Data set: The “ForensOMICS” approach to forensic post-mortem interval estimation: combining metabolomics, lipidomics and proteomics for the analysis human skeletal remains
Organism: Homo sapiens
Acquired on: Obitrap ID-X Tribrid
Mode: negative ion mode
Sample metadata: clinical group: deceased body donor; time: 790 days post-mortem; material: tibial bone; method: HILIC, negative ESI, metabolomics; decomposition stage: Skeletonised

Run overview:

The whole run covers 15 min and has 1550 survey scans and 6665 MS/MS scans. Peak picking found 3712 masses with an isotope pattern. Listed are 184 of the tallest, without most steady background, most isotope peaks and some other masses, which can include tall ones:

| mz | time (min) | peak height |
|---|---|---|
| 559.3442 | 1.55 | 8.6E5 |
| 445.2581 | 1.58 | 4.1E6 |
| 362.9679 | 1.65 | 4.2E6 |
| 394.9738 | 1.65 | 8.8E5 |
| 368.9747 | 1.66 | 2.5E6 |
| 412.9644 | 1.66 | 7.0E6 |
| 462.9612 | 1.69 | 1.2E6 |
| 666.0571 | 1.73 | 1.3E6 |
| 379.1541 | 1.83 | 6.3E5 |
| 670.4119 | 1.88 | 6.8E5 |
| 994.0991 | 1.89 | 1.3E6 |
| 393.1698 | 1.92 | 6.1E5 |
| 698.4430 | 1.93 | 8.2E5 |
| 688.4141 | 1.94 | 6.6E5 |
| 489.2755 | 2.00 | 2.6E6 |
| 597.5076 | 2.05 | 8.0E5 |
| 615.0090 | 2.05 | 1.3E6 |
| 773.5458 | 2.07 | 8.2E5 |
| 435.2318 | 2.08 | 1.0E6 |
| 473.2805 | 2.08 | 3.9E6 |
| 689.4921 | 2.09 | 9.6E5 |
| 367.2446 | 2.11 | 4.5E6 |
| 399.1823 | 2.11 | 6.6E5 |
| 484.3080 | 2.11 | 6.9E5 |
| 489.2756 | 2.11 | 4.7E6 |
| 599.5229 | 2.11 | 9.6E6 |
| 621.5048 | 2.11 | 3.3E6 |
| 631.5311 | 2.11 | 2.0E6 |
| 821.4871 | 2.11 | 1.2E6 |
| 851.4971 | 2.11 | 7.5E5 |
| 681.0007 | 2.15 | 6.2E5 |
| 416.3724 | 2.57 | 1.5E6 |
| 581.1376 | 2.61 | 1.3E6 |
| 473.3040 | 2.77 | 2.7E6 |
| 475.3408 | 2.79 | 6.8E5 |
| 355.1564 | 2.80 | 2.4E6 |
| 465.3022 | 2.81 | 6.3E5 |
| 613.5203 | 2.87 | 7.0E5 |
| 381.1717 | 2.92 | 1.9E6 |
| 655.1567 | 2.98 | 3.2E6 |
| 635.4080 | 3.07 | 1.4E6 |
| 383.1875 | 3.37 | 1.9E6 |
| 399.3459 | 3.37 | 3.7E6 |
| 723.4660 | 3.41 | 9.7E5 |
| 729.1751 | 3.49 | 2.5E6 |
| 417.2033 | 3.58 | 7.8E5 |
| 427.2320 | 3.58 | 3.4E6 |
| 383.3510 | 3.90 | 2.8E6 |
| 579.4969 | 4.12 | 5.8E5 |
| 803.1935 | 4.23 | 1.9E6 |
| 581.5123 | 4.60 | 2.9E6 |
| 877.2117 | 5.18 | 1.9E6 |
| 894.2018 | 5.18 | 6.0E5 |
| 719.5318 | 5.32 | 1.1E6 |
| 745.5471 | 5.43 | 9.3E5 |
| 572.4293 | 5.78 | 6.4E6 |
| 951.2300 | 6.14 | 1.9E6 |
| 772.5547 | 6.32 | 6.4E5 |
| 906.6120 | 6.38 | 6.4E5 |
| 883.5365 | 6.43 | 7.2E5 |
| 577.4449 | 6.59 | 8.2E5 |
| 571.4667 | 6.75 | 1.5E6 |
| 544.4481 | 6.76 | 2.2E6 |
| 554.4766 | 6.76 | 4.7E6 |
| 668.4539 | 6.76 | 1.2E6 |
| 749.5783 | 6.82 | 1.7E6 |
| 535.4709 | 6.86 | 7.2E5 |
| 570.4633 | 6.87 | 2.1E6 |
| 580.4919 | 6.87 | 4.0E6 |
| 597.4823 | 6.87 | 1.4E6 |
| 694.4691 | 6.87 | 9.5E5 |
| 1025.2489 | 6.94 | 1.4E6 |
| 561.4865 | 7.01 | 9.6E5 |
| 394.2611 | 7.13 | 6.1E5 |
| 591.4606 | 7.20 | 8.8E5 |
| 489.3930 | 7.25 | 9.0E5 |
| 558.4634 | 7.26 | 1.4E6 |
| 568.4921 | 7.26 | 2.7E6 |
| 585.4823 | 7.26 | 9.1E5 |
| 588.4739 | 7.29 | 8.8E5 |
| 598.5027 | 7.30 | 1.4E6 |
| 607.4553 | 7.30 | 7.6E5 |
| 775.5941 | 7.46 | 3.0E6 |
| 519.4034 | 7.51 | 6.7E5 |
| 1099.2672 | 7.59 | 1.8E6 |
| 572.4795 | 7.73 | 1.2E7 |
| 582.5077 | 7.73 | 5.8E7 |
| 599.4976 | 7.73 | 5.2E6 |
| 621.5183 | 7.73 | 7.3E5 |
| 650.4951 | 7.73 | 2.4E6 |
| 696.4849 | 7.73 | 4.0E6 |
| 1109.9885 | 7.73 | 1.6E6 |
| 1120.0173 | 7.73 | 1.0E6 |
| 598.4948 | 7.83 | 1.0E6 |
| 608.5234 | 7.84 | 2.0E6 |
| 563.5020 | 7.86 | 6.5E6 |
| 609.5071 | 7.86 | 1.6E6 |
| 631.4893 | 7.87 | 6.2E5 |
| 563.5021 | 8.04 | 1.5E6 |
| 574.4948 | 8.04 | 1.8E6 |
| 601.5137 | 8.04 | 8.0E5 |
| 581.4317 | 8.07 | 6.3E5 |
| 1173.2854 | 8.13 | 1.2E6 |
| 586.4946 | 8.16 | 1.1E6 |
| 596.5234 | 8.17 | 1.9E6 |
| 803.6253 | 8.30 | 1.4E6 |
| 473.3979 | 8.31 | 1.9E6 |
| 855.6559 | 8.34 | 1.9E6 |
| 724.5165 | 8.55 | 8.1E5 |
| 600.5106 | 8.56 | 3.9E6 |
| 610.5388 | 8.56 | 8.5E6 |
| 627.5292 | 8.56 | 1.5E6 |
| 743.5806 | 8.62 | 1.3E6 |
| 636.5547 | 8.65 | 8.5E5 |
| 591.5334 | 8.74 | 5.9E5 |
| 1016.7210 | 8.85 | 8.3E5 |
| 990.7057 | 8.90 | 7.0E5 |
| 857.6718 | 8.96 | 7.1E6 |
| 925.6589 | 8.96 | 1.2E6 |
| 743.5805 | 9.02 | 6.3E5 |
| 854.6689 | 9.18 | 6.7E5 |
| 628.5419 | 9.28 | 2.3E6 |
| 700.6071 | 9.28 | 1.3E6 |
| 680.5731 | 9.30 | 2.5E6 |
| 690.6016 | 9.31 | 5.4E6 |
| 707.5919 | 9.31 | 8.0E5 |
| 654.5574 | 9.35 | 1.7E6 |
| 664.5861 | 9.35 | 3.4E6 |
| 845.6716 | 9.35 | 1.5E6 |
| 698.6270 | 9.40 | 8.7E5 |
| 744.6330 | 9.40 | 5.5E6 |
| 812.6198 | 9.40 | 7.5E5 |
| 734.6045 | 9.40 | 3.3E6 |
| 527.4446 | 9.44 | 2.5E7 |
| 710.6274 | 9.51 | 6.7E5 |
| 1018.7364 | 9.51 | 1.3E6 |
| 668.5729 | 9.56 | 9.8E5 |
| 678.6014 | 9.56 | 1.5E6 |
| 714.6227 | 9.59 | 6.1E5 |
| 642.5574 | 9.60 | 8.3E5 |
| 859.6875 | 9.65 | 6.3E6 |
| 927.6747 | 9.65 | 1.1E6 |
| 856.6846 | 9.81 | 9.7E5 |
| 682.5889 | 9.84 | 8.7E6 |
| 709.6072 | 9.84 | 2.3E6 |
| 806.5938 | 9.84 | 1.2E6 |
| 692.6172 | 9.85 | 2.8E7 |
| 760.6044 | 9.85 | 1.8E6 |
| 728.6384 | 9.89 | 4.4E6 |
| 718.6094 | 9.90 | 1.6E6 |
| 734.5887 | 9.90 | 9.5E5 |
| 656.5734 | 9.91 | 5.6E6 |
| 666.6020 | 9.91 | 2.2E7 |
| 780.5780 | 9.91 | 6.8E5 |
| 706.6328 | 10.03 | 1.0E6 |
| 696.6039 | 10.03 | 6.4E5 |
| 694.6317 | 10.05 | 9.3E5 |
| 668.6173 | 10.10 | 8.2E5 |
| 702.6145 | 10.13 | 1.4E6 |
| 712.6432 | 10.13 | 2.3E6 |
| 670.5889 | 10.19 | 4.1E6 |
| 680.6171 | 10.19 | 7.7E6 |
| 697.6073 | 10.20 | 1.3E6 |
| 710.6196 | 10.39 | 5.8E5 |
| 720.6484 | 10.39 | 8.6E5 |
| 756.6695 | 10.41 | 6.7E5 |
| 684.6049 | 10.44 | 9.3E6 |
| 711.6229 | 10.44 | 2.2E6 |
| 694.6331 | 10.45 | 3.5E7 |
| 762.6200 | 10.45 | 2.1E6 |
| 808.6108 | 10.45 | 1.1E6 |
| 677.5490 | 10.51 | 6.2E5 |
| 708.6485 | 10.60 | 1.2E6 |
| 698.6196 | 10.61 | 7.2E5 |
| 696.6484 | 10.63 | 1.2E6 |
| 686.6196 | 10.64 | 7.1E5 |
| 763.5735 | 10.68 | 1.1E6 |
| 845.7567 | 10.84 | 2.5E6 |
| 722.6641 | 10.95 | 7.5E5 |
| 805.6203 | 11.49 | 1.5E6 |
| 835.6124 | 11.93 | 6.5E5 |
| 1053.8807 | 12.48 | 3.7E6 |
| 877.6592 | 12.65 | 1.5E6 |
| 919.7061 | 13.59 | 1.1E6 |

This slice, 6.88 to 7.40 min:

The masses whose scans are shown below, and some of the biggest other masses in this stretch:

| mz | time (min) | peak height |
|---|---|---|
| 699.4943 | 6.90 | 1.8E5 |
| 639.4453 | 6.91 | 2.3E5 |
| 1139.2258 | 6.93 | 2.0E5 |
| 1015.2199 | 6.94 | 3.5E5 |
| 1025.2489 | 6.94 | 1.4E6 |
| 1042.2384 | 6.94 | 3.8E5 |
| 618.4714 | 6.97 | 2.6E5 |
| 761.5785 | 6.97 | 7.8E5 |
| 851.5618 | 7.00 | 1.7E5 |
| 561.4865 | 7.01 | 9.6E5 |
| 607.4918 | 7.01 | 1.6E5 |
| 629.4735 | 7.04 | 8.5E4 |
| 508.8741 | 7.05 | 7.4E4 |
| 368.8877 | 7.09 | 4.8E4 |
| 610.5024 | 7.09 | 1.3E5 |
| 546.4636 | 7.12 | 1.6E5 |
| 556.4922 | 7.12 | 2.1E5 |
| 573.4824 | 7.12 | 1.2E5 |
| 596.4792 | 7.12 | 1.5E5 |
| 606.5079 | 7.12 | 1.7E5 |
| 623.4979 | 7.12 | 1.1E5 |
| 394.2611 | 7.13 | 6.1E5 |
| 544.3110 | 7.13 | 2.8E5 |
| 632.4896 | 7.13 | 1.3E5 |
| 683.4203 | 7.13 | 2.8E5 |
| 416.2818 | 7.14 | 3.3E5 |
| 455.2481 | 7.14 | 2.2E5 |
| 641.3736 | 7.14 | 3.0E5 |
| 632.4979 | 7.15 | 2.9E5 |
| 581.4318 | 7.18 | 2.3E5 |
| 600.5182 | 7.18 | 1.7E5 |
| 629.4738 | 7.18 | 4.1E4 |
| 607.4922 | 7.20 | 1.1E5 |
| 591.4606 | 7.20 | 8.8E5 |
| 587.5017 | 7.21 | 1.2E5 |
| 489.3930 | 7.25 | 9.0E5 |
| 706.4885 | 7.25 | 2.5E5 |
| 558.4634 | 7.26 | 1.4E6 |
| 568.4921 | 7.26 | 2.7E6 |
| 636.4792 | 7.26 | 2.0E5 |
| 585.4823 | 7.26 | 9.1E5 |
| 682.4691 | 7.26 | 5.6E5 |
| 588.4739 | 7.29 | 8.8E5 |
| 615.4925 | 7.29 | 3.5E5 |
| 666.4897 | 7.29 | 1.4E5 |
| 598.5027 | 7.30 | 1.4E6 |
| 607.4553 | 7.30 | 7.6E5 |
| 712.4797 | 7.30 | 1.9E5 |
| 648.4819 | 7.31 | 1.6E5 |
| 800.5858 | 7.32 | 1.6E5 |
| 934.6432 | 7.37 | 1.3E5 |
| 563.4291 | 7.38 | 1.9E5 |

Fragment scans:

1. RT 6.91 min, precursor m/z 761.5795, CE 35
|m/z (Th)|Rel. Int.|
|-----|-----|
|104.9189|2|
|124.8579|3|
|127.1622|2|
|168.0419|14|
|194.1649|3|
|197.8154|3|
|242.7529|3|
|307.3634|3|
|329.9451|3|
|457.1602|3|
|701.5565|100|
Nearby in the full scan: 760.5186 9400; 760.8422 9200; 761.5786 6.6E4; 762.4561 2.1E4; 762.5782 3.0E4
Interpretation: sphingomyelin; SM 35:1;O2; C40H81N2O6P; [M+HCOO]-. Only the total of carbons and double bonds is known.
Assigned peaks: m/z 168.0419 C4H11NO4P- | m/z 701.5565 C39H78N2O6P- (C2H4O2 lost)

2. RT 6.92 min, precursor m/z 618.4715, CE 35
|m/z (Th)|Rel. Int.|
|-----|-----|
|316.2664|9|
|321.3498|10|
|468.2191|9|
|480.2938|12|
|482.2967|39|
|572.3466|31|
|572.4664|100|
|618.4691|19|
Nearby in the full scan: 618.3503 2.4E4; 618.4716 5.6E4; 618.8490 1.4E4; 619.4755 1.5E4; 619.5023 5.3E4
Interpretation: Composition C37H64NO6-; not identified further.
Assigned peaks: m/z 316.2664 C21H34NO- | m/z 321.3498 C23H45- | m/z 572.4664 C36H62NO4- (CH2O2 lost) | m/z 618.4691 precursor

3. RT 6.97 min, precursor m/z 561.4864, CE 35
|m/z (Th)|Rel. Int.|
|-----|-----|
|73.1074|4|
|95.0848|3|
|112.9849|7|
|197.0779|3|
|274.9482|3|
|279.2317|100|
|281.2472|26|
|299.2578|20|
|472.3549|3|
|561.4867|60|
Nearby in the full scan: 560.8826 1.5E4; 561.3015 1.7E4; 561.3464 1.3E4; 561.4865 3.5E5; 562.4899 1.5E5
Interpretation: Composition C36H65O4-; not identified further. Likely class: Fatty Acyls.
Assigned peaks: m/z 279.2317 C18H31O2- | m/z 281.2472 C18H33O2- | m/z 299.2578 C18H35O3- | m/z 561.4867 precursor

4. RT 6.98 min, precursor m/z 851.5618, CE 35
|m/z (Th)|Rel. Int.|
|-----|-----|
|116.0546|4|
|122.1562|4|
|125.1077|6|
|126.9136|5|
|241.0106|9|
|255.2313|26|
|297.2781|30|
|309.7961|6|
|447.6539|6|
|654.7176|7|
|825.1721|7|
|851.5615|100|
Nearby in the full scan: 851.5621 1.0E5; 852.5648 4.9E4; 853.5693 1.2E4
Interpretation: Lipid: PI 16:0_19:0 (C44H85O13P, [M-H]-). Branching and the place of the chain on the backbone are not determined.
Assigned peaks: m/z 241.0106 C6H10O8P- | m/z 255.2313 C16H31O2- | m/z 297.2781 C19H37O2- | m/z 851.5615 precursor

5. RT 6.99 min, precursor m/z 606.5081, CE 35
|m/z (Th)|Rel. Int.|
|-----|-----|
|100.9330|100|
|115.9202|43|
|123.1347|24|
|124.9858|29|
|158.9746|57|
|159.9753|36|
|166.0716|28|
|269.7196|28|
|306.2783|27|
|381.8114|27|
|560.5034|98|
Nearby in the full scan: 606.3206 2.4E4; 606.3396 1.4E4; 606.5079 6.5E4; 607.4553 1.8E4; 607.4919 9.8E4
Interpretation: Composition C37H68NO5-; not identified further. Much of the strong signal is not assigned to this ion.

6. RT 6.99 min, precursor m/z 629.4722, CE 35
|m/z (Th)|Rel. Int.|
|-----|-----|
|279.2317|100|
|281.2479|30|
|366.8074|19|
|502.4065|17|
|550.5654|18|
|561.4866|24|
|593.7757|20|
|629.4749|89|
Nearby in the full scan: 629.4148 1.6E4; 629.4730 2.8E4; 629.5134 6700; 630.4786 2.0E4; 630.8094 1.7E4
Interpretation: Appears at about the same time as scan 3, and the two masses fit one molecule, C36H66O4, as [M-H]- there and [M-H+HCOONa]- here. That would make the ion C37H66NaO6-.
Assigned peaks: m/z 281.2479 C18H33O2- | m/z 629.4749 precursor

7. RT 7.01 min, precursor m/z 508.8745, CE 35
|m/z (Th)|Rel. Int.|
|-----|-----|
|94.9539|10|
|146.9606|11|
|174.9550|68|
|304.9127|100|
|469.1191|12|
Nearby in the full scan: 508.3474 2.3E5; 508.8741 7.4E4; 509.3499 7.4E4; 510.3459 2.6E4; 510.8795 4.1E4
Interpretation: Likely inorganic or metal-containing ion. The spectrum may be mixed.

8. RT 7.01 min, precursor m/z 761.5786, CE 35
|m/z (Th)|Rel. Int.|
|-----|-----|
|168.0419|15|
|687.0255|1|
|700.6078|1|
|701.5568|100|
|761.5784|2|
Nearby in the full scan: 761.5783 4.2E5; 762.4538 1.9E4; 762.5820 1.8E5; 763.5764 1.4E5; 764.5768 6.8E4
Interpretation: Likely the lipid PE-Cer 37:1;O2 (C39H79N2O6P, [M+CH3COO]-).
Assigned peaks: m/z 168.0419 C4H11NO4P- | m/z 701.5568 C39H78N2O6P- (C2H4O2 lost) | m/z 761.5784 precursor

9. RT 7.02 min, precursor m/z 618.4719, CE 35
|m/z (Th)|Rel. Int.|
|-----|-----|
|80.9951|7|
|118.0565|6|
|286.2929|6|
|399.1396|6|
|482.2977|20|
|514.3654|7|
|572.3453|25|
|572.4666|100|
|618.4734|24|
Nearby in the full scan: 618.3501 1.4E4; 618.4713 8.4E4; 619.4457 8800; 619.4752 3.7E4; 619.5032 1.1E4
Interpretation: Composition C37H64NO6-; not identified further.
Assigned peaks: m/z 572.4666 C36H62NO4- (CH2O2 lost) | m/z 618.4734 precursor

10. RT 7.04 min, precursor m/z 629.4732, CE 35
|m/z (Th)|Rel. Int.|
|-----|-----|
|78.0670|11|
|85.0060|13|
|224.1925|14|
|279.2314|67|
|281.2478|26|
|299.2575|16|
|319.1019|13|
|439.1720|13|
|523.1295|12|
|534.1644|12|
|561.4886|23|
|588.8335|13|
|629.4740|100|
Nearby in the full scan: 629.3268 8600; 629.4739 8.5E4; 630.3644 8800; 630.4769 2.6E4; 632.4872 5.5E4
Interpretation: Appears at about the same time as scan 3, and the two masses fit one molecule, C36H66O4, as [M-H]- there and [M-H+HCOONa]- here. So this ion is probably C37H66NaO6-.
Assigned peaks: m/z 299.2575 C18H35O3- | m/z 629.4740 precursor

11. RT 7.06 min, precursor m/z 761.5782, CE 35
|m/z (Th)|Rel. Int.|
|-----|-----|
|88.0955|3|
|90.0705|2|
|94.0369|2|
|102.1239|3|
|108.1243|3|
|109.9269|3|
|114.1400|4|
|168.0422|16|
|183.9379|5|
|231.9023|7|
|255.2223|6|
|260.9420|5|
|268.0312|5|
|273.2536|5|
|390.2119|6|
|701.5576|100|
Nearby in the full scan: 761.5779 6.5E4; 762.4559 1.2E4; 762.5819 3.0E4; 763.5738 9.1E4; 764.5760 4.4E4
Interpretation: Level 3: SM 35:1;O2 | C40H81N2O6P | [M+HCOO]-.
Assigned peaks: m/z 168.0422 C4H11NO4P- | m/z 273.2536 C15H33N2O2- | m/z 701.5576 C39H78N2O6P- (C2H4O2 lost)

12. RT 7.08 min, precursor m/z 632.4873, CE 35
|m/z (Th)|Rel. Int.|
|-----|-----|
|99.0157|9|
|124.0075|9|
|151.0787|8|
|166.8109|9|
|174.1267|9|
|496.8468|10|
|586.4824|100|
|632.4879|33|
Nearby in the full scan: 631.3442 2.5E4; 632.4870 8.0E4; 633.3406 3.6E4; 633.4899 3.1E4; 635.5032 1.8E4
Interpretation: Tentative composition C38H66NO6-.
Assigned peaks: m/z 174.1267 C12H16N- | m/z 586.4824 C37H64NO4- (CH2O2 lost) | m/z 632.4879 precursor

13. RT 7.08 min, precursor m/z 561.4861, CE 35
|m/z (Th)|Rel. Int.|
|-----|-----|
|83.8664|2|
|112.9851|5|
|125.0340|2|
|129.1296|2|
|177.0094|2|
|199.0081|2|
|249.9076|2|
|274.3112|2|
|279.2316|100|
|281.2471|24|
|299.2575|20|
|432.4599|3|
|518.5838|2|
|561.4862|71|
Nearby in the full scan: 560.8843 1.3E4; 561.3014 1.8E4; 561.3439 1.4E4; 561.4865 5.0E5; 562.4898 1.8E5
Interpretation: Composition C36H65O4-; not identified further. Likely class: Fatty Acyls.
Assigned peaks: m/z 279.2316 C18H31O2- | m/z 281.2471 C18H33O2- | m/z 299.2575 C18H35O3- | m/z 561.4862 precursor

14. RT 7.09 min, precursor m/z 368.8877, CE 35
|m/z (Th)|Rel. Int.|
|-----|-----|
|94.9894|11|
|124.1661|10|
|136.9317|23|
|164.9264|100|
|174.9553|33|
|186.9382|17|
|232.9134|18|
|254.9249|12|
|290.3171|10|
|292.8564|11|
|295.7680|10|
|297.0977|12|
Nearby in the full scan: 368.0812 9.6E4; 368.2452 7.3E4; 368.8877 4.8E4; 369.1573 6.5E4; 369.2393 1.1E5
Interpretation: Likely inorganic or metal-containing ion. The spectrum may be mixed.

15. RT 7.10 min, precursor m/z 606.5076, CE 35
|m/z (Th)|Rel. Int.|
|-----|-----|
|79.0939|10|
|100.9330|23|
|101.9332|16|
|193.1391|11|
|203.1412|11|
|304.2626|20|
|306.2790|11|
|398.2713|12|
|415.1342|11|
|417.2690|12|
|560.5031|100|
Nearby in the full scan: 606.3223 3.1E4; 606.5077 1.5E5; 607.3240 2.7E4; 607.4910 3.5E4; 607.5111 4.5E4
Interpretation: Composition C37H68NO5-; not identified further.
Assigned peaks: m/z 304.2626 C20H34NO- | m/z 306.2790 C20H36NO- | m/z 560.5031 C36H66NO3- (CH2O2 lost)

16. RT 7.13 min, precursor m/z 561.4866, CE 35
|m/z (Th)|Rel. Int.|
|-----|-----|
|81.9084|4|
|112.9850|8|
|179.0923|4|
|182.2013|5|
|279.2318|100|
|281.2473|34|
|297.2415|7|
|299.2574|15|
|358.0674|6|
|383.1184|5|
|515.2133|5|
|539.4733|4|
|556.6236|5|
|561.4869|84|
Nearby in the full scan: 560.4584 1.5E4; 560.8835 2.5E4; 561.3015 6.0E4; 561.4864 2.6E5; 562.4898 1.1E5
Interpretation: Composition C36H65O4-; not identified further.
Assigned peaks: m/z 279.2318 C18H31O2- | m/z 281.2473 C18H33O2- | m/z 297.2415 C18H33O3- | m/z 299.2574 C18H35O3- | m/z 561.4869 precursor

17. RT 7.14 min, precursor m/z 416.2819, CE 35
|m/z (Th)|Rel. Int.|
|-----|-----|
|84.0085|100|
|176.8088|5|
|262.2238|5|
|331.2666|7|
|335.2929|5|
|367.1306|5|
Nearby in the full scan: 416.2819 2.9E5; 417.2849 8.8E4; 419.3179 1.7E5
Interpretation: Formula candidates: C22H42NO4S- 0.18.

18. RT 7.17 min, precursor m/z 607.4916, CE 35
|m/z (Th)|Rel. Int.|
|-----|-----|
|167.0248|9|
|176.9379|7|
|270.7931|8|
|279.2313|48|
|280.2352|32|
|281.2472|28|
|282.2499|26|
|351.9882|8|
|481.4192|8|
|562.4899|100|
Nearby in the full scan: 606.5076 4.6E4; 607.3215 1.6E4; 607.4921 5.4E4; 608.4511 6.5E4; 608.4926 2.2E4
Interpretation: Composition C37H67O6-; not identified further.
Assigned peaks: m/z 279.2313 C18H31O2- | m/z 281.2472 C18H33O2-

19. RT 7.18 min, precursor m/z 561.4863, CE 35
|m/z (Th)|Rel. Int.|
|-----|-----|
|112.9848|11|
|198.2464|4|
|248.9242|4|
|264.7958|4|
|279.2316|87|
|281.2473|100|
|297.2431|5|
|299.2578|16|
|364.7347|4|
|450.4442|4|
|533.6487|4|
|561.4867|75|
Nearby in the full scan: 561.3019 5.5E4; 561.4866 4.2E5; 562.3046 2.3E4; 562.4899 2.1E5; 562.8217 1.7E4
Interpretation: Composition C36H65O4-; not identified further. Likely class: Fatty Acyls.
Assigned peaks: m/z 279.2316 C18H31O2- | m/z 281.2473 C18H33O2- | m/z 297.2431 C18H33O3- | m/z 299.2578 C18H35O3- | m/z 561.4867 precursor

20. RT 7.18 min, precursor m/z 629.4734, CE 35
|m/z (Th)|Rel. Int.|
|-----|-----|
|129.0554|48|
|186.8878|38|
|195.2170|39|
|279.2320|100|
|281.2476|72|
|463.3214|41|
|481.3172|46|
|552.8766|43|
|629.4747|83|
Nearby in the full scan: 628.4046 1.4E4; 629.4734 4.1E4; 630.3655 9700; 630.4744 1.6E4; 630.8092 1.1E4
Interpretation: Composition C37H66NaO6-; not identified further. This ion alone may not settle the call.
Assigned peaks: m/z 129.0554 C6H9O3- | m/z 629.4747 precursor

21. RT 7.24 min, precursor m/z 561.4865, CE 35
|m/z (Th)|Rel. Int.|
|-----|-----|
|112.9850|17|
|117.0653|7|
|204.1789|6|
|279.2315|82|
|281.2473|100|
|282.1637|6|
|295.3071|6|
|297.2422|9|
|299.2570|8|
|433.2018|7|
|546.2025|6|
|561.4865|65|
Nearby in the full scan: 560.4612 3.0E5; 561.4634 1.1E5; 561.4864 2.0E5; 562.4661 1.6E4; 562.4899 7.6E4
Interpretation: Composition C36H65O4-; not identified further. Likely class: Fatty Acyls.
Assigned peaks: m/z 279.2315 C18H31O2- | m/z 281.2473 C18H33O2- | m/z 297.2422 C18H33O3- | m/z 299.2570 C18H35O3- | m/z 561.4865 precursor

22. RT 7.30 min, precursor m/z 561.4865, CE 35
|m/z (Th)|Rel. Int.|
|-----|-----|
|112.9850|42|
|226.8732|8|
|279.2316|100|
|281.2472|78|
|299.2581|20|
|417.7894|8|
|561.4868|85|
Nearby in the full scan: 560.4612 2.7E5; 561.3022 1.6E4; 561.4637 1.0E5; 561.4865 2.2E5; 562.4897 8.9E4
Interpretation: Composition C36H65O4-; not identified further. Likely class: Fatty Acyls.
Assigned peaks: m/z 279.2316 C18H31O2- | m/z 281.2472 C18H33O2- | m/z 299.2581 C18H35O3- | m/z 561.4868 precursor

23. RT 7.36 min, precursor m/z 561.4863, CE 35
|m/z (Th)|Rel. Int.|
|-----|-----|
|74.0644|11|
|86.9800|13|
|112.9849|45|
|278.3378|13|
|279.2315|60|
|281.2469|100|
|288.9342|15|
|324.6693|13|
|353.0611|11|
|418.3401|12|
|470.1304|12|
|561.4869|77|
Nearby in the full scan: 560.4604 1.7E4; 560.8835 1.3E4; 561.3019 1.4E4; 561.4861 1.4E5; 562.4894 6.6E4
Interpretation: Composition C36H65O4-; not identified further. Likely class: Fatty Acyls.
Assigned peaks: m/z 279.2315 C18H31O2- | m/z 281.2469 C18H33O2- | m/z 561.4869 precursor

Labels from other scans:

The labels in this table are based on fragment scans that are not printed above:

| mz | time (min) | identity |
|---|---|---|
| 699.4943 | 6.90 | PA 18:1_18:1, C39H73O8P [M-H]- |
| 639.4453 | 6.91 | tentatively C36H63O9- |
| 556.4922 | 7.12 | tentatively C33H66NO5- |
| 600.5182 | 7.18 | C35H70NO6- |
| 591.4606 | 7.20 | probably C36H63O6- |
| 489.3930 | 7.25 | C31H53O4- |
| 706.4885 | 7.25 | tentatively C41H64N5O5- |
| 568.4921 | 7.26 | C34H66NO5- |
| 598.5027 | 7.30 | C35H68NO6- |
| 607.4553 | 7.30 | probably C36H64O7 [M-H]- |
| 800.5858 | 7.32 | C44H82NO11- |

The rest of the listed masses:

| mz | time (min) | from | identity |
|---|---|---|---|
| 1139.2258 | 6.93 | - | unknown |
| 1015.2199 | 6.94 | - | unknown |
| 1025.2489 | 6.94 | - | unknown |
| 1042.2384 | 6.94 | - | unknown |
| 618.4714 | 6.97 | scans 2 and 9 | C37H64NO6- |
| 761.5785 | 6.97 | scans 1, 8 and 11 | SM 35:1;O2, C40H81N2O6P [M+HCOO]- |
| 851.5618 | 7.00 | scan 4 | PI 16:0_19:0, C44H85O13P [M-H]- |
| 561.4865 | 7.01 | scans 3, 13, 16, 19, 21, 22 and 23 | C36H65O4-, which with 607.4918 and 629.4735 fits [M-H]- of C36H66O4 |
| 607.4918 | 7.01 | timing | probably [M+HCOO]- of the molecule that gives 561.4865 (C36H66O4) |
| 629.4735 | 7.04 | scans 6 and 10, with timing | probably [M-H+HCOONa]- of the molecule that gives 561.4865 (C36H66O4) |
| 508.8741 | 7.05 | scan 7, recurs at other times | probably an inorganic or metal-containing ion (perhaps background, or a peak's tail) |
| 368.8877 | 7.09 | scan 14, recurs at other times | probably an inorganic or metal-containing ion (perhaps background, or a peak's tail) |
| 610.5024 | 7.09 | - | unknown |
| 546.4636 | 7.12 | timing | probably [M+Cl]- of the molecule that gives 556.4922 (tentatively C32H65NO3) |
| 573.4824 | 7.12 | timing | probably [M+NO3]- of the molecule that gives 556.4922 (tentatively C32H65NO3) |
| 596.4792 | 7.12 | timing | probably [M+Cl]- of the molecule that gives 606.5079 (C36H67NO3) |
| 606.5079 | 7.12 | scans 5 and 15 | probably C37H68NO5- (the spectrum may be mixed), which with 596.4792 and 623.4979 fits [M+HCOO]- of C36H67NO3 |
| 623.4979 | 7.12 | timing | probably [M+NO3]- of the molecule that gives 606.5079 (C36H67NO3) |
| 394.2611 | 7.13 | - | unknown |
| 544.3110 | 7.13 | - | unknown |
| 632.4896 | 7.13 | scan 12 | tentatively C38H66NO6- |
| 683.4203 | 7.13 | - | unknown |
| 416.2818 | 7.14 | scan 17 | unknown |
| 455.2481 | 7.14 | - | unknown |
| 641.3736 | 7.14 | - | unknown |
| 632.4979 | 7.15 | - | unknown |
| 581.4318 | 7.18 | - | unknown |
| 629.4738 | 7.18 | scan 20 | probably C37H66NaO6- |
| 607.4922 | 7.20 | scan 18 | C37H67O6- |
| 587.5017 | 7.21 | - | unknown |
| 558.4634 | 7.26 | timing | probably [M+Cl]- of the molecule that gives 568.4921 (C33H65NO3) |
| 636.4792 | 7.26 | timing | probably [M+HCOO+HCOONa]- of the molecule that gives 568.4921 (C33H65NO3) |
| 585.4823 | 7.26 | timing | probably [M+NO3]- of the molecule that gives 568.4921 (C33H65NO3) |
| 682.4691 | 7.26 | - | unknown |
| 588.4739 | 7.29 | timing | probably [M+Cl]- of the molecule that gives 598.5027 (C34H67NO4) |
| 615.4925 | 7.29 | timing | probably [M+NO3]- of the molecule that gives 598.5027 (C34H67NO4) |
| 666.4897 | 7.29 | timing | probably [M+HCOO+HCOONa]- of the molecule that gives 598.5027 (C34H67NO4) |
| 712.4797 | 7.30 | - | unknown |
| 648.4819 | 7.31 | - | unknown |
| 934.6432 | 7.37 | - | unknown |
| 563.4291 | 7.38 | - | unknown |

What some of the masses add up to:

- At 7.01 min, 3 masses probably come from one molecule, C36H66O4: 561.4865 [M-H]-, 607.4918 [M+HCOO]- and 629.4735 [M-H+HCOONa]-.
- At 7.12 min, 3 masses probably come from one molecule, C36H67NO3: 606.5079 [M+HCOO]-, 596.4792 [M+Cl]- and 623.4979 [M+NO3]-.
- At 7.12 min, 3 masses probably come from one molecule, C32H65NO3: 556.4922 [M+HCOO]-, 546.4636 [M+Cl]- and 573.4824 [M+NO3]-.
- At 7.26 min, 4 masses probably come from one molecule, C33H65NO3: 568.4921 [M+HCOO]-, 558.4634 [M+Cl]-, 585.4823 [M+NO3]- and 636.4792 [M+HCOO+HCOONa]-.
- At 7.30 min, 4 masses probably come from one molecule, C34H67NO4: 598.5027 [M+HCOO]-, 588.4739 [M+Cl]-, 615.4925 [M+NO3]- and 666.4897 [M+HCOO+HCOONa]-.